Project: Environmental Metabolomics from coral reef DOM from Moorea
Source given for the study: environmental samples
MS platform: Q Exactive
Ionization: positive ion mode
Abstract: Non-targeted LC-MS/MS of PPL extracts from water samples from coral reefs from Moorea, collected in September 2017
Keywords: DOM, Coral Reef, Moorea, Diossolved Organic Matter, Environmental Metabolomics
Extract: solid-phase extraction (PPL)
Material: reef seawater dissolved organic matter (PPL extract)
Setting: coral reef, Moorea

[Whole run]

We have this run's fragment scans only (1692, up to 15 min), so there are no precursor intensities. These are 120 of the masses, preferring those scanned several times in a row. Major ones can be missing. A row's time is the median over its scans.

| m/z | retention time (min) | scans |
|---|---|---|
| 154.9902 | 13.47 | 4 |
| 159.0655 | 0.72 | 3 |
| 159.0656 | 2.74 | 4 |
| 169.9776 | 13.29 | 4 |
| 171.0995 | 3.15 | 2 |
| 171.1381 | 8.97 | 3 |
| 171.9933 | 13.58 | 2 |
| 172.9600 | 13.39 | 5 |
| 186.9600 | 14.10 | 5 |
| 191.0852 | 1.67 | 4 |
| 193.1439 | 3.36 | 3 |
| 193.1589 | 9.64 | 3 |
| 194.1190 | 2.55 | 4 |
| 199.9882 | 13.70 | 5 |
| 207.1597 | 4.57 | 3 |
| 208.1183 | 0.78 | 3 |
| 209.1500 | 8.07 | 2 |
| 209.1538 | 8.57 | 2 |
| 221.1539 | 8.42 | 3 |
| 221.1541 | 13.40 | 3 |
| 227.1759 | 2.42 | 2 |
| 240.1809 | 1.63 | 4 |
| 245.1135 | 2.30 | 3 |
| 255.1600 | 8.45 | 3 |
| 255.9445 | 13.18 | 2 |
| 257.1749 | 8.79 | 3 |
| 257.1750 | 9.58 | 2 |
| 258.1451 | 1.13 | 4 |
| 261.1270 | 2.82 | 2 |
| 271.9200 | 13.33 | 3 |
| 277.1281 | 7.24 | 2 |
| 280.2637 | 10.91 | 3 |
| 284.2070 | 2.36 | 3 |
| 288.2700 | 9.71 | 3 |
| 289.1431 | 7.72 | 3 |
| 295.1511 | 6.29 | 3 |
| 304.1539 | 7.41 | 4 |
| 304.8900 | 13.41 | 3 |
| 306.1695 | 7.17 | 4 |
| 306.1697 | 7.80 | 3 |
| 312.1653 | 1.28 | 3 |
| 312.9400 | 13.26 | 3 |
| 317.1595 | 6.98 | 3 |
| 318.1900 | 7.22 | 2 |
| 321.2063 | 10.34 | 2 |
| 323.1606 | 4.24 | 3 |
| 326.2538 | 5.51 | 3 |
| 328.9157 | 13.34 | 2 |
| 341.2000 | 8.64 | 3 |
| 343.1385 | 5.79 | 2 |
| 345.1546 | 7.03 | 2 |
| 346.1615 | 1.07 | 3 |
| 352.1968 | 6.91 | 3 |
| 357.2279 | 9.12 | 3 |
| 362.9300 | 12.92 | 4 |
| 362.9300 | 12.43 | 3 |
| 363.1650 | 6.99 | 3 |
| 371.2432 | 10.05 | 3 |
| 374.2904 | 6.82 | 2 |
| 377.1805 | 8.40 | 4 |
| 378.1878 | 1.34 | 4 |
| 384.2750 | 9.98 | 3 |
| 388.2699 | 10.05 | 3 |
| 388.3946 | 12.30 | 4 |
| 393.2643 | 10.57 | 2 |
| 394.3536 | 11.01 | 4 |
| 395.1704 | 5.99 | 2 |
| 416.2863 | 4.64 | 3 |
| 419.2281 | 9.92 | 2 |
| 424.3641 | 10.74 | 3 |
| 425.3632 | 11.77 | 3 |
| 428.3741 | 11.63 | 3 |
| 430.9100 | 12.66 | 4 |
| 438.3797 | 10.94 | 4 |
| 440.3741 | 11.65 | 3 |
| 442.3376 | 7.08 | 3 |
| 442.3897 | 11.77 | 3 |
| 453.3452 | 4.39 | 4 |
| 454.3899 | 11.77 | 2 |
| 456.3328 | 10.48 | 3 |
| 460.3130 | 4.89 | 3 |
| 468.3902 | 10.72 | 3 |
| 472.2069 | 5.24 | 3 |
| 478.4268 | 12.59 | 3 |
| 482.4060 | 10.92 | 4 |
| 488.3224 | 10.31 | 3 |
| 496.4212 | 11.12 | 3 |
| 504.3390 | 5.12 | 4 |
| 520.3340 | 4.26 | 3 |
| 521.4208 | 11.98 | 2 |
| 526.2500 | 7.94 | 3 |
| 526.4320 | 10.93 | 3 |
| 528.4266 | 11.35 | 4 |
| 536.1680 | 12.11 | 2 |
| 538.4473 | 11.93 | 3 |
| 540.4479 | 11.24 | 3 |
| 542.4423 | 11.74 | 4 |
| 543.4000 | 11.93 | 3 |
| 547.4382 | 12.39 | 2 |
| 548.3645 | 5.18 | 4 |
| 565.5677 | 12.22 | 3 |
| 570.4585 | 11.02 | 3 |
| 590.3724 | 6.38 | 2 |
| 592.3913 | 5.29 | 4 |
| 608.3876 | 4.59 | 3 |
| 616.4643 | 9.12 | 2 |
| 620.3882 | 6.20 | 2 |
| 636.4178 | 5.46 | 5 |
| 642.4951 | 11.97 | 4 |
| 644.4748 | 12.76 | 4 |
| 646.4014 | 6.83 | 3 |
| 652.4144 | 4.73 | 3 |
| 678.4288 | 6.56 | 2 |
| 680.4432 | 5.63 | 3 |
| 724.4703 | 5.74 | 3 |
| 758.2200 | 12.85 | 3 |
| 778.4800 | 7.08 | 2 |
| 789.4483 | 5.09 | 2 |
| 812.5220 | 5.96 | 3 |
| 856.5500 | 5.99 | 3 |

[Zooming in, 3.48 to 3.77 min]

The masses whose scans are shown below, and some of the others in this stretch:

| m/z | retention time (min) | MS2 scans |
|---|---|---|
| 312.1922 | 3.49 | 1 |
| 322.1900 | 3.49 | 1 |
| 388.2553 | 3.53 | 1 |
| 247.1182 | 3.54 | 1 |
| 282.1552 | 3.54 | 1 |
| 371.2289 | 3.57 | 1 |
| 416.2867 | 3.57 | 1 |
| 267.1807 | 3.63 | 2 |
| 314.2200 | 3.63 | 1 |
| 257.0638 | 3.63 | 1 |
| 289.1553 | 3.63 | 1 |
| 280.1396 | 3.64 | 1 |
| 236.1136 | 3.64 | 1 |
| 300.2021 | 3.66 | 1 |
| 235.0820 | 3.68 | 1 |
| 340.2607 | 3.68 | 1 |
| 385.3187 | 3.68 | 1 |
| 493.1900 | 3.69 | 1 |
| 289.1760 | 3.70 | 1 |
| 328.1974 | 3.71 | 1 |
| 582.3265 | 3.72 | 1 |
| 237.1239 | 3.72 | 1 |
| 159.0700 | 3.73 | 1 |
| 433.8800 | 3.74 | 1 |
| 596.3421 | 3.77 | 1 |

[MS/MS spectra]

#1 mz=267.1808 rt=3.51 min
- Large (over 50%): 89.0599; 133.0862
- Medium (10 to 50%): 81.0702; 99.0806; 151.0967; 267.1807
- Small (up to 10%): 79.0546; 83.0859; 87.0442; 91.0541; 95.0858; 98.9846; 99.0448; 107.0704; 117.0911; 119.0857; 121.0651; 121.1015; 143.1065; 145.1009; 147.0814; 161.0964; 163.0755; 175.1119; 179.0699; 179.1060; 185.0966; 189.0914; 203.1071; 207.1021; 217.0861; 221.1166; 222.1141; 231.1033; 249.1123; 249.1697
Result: Likely formula C12H26O6 ([M+H]+, ion C12H27O6+).
Peak formulas, by exact mass: 81.0702 = C6H9+; 87.0442 = C4H7O2+; 89.0599 = C4H9O2+; 99.0806 = C6H11O+; 107.0704 = C4H11O3+; 117.0911 = C6H13O2+; 133.0862 = C6H13O3+; 151.0967 = C6H15O4+; 249.1697 = C12H25O5+ (H2O lost); 267.1807 = C12H27O6+ precursor

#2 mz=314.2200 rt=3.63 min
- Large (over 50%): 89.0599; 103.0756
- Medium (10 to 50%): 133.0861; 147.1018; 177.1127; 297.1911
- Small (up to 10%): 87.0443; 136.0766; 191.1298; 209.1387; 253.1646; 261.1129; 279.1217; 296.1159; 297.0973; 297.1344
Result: Ion formula probably C13H32NO7+.
Peak formulas, by exact mass: 89.0599 = C4H9O2+; 103.0756 = C5H11O2+; 133.0861 = C6H13O3+; 147.1018 = C7H15O3+; 297.1911 = C13H29O7+ (NH3 lost)
Possible structures for C13H28O7 [M+NH4]+ (probability): hexaethylene glycol monomethyl ether, COCCOCCOCCOCCOCCOCCO: 0.20; something else: 0.80

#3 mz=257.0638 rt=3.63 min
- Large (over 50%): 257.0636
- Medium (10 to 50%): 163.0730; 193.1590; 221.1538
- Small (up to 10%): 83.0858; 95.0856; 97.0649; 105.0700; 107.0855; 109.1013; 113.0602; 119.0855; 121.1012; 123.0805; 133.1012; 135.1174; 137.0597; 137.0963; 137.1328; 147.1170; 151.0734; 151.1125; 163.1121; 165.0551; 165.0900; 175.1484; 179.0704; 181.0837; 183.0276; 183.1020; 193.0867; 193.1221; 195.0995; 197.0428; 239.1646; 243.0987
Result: Ion formula probably C9H14NaO7+. This ion alone may not settle the call.

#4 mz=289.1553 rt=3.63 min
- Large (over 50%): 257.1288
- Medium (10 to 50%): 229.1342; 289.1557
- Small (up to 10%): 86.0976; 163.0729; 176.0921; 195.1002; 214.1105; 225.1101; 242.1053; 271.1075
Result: Tentatively COC(=O)c1ccc(C)cc1C1=NC(C)(C(C)C)C(=O)N1 (C16H20N2O3, [M+H]+).
Peak formulas, by exact mass: 229.1342 = C14H17N2O+ (C2H4O2 lost); 257.1288 = C15H17N2O2+ (CH4O lost); 289.1557 = C16H21N2O3+ precursor
Possible structures for C16H20N2O3 [M+H]+ (probability): COC(=O)c1ccc(C)cc1C1=NC(C)(C(C)C)C(=O)N1: 0.62; Imazamethabenz methyl (meta), COC(=O)c1cc(C)ccc1C1=NC(C)(C(C)C)C(=O)N1: 0.16; Rollipyrrole, C=CC1=C(C)C(=O)NC1(C=C1NC(=O)C(CC)=C1C)OC: 0.06; CCC1=C(C)C(=O)NC1=Cc1[nH]c(C)c(C(=O)OC)c1C: 0.04; something else: 0.12

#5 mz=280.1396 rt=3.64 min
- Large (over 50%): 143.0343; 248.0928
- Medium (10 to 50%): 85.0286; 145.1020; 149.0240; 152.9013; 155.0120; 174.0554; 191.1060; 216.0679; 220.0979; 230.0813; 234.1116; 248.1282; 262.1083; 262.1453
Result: Fragments with one fitting formula: 85.0286 C4H5O2+. No formula scored well. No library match.

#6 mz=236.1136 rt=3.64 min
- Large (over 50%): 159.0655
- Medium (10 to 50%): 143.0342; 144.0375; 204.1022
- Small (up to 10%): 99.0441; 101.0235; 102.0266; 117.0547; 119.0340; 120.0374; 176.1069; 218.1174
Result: [M+NH4]+ of C9H14O6; probably triacetin, CC(=O)OCC(COC(C)=O)OC(C)=O or a near isomer.
Peak formulas, by exact mass: 117.0547 = C5H9O3+; 143.0342 = C6H7O4+; 159.0655 = C7H11O4+ (C2H7NO2 lost)
Possible structures for C9H14O6 [M+NH4]+ (probability): triacetin, CC(=O)OCC(COC(C)=O)OC(C)=O: 0.42; something else: 0.58

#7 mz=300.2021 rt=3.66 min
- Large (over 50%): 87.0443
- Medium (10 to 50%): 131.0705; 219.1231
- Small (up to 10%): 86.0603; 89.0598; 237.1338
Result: Tentatively Hexaethylene glycol, OCCOCCOCCOCCOCCOCCO (C12H26O7, [M+NH4]+).
Peak formulas, by exact mass: 87.0443 = C4H7O2+; 131.0705 = C6H11O3+; 219.1231 = C10H19O5+; 237.1338 = C10H21O6+
Possible structures for C12H26O7 [M+NH4]+ (probability): Hexaethylene glycol, OCCOCCOCCOCCOCCOCCO: 0.61; something else: 0.39

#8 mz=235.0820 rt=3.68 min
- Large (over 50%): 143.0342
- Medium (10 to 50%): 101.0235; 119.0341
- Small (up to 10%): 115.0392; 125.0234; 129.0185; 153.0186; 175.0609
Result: Likely formula C9H14O7 ([M+H]+, ion C9H15O7+).
Peak formulas, by exact mass: 101.0235 = C4H5O3+; 119.0341 = C4H7O4+; 143.0342 = C6H7O4+ (C3H8O3 lost)

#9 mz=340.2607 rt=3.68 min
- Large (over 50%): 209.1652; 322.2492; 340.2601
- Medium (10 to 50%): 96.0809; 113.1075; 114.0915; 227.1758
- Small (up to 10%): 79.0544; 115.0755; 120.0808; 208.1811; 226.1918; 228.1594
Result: [M+H]+ of C18H33N3O3, probably O=C1CCCCCNC(=O)CCCCCNC(=O)CCCCCN1.
Peak formulas, by exact mass: 96.0809 = C6H10N+; 113.1075 = C6H13N2+; 114.0915 = C6H12NO+; 209.1652 = C12H21N2O+; 226.1918 = C12H24N3O+; 227.1758 = C12H23N2O2+; 322.2492 = C18H32N3O2+ (H2O lost); 340.2601 = C18H34N3O3+ precursor
Possible structures for C18H33N3O3 [M+H]+ (probability): O=C1CCCCCNC(=O)CCCCCNC(=O)CCCCCN1: 0.75; something else: 0.25

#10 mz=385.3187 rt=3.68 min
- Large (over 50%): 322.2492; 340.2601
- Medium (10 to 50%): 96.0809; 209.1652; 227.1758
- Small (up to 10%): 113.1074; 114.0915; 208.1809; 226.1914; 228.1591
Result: Losses from the precursor: C2H7N to 340.2601. Fragments with one fitting formula: 96.0809 C6H10N+. Formula candidates: C20H41N4O3+ 0.48. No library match.

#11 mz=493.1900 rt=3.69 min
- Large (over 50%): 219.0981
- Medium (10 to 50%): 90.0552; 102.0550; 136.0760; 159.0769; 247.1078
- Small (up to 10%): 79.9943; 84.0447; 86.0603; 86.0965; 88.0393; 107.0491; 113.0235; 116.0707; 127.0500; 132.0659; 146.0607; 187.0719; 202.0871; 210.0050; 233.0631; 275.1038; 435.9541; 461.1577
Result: Fragments with one fitting formula: 102.0550 C4H8NO2+, 90.0552 C3H8NO2+, 86.0603 C4H8NO+, 84.0447 C4H6NO+. No formula scored well. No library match.

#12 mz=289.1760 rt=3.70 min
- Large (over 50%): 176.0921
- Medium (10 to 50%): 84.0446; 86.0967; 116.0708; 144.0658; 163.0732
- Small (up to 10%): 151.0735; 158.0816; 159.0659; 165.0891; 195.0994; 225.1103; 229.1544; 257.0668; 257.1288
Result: Likely formula C13H24N2O5 ([M+H]+, ion C13H25N2O5+). Likely class: Carboxylic acids and derivatives.
Peak formulas, by exact mass: 84.0446 = C4H6NO+; 86.0967 = C5H12N+; 116.0708 = C5H10NO2+; 144.0658 = C6H10NO3+; 158.0816 = C7H12NO3+; 159.0659 = C7H11O4+; 176.0921 = C7H14NO4+

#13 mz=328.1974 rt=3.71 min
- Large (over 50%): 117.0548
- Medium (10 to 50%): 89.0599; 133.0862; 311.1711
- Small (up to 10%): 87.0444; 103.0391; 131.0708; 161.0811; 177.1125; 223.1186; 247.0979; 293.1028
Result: [M+NH4]+ of C13H26O8, probably COC(=O)COCCOCCOCCOCCOCCO.
Peak formulas, by exact mass: 89.0599 = C4H9O2+ from *CCOCCO; 117.0548 = C5H9O3+; 133.0862 = C6H13O3+ from *CCOCCOCCO; 161.0811 = C7H13O4+; 177.1125 = C8H17O4+ from *CCOCCOCCOCCO; 311.1711 = C13H27O8+ (NH3 lost)
Possible structures for C13H26O8 [M+NH4]+ (probability): COC(=O)COCCOCCOCCOCCOCCO: 0.73; something else: 0.27

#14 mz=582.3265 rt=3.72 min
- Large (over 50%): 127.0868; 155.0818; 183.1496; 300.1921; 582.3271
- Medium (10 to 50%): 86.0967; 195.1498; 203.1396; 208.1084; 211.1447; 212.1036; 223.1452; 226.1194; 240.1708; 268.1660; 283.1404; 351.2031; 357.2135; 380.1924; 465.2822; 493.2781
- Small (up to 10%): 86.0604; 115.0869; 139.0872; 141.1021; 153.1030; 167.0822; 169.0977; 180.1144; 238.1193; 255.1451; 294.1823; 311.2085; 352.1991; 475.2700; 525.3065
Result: Fragments with one fitting formula: 153.1030 C8H13N2O+, 86.0967 C5H12N+, 86.0604 C4H8NO+. Commonly read as 86.0967 (leucine or isoleucine immonium), though other structures fit. No formula scored well. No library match.

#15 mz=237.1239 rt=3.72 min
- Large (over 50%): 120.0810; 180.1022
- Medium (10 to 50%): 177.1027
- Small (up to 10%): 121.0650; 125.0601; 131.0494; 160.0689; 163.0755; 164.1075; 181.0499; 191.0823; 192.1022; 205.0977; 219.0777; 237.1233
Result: [M+H]+ of C12H16N2O3; probably methyl (2S)-2-[(2-aminoacetyl)amino]-3-phenylpropanoate, COC(=O)C(Cc1ccccc1)NC(=O)CN or a near isomer.
Peak formulas, by exact mass: 120.0810 = C8H10N+; 177.1027 = C10H13N2O+ (C2H4O2 lost); 180.1022 = C10H14NO2+ (C2H3NO lost); 237.1233 = C12H17N2O3+ precursor

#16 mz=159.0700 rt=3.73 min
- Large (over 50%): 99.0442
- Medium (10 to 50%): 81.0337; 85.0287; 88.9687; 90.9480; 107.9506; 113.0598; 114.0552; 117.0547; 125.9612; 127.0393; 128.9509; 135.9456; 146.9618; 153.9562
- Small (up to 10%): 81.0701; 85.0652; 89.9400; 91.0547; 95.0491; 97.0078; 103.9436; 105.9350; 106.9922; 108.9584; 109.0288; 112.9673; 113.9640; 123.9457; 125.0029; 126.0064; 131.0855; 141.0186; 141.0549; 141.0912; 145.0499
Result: Likely inorganic or metal-containing ion. This scan alone may not settle the call.

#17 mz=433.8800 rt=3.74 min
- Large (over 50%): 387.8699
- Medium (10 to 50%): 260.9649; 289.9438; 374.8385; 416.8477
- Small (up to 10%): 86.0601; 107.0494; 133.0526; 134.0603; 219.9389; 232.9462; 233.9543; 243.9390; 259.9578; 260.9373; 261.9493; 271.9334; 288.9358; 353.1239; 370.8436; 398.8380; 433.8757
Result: Likely inorganic or metal-containing ion.

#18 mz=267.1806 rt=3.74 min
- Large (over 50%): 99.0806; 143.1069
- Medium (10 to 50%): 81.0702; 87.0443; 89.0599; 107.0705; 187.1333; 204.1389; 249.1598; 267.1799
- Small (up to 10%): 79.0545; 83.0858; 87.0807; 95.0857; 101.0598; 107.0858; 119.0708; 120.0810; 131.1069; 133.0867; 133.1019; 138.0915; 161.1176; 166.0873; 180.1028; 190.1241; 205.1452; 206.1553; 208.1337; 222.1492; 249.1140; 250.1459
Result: Likely formula C12H26O6 ([M+H]+, ion C12H27O6+).
Peak formulas, by exact mass: 79.0545 = C6H7+; 81.0702 = C6H9+; 83.0858 = C6H11+; 87.0443 = C4H7O2+; 89.0599 = C4H9O2+; 99.0806 = C6H11O+; 107.0705 = C4H11O3+; 131.1069 = C7H15O2+; 143.1069 = C8H15O2+; 161.1176 = C8H17O3+; 187.1333 = C10H19O3+; 267.1799 = C12H27O6+ precursor

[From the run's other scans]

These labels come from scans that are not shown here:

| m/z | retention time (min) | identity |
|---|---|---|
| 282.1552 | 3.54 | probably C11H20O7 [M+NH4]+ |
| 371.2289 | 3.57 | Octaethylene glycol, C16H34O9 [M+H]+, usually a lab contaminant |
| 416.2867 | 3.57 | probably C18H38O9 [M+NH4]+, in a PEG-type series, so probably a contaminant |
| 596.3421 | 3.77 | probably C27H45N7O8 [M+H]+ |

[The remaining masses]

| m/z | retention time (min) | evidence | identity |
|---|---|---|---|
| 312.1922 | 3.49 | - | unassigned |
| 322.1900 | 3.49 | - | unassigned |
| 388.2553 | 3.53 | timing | probably [M+NH4]+ of the molecule that gives 371.2289 (Octaethylene glycol), usually a lab contaminant |
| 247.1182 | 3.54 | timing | probably [M+H-H2O]+ of the molecule that gives 282.1552 (C11H20O7) |
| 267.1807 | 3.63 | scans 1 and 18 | probably C12H26O6 [M+H]+, in a PEG-type series, so probably a contaminant |
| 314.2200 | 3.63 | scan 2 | tentatively C13H32NO7+ |
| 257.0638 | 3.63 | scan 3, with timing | probably [M+Na]+ of the molecule that gives 235.0820 (C9H14O7) |
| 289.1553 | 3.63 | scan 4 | tentatively COC(=O)c1ccc(C)cc1C1=NC(C)(C(C)C)C(=O)N1, C16H20N2O3 [M+H]+ |
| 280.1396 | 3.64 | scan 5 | unassigned |
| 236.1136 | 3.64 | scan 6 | likely triacetin or an isomer, C9H14O6 [M+NH4]+ |
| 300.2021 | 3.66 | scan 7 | tentatively Hexaethylene glycol, C12H26O7 [M+NH4]+, usually a lab contaminant |
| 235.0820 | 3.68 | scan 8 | probably C9H14O7 [M+H]+ |
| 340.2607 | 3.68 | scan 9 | likely O=C1CCCCCNC(=O)CCCCCNC(=O)CCCCCN1, C18H33N3O3 [M+H]+, usually a lab contaminant |
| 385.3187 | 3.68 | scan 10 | unassigned |
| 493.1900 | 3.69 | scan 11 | unassigned |
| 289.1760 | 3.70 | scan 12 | probably C13H24N2O5 [M+H]+ |
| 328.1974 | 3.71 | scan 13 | likely COC(=O)COCCOCCOCCOCCOCCO, C13H26O8 [M+NH4]+, usually a lab contaminant |
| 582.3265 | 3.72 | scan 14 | unassigned |
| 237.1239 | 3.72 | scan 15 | likely methyl (2S)-2-[(2-aminoacetyl)amino]-3-phenylpropanoate or an isomer, C12H16N2O3 [M+H]+ |
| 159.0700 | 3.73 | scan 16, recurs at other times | probably an inorganic or metal-containing ion (perhaps background, or a peak's tail) |
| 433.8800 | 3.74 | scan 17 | probably an inorganic or metal-containing ion |

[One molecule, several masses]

- At 3.54 min, 2 masses probably come from one molecule, C11H20O7: 282.1552 [M+NH4]+ and 247.1182 [M+H-H2O]+.
- At 3.57 min, 2 masses probably come from one molecule, Octaethylene glycol (C16H34O9), usually a lab contaminant: 371.2289 [M+H]+ and 388.2553 [M+NH4]+.
- At 3.68 min, 2 masses probably come from one molecule, C9H14O7: 235.0820 [M+H]+ and 257.0638 [M+Na]+.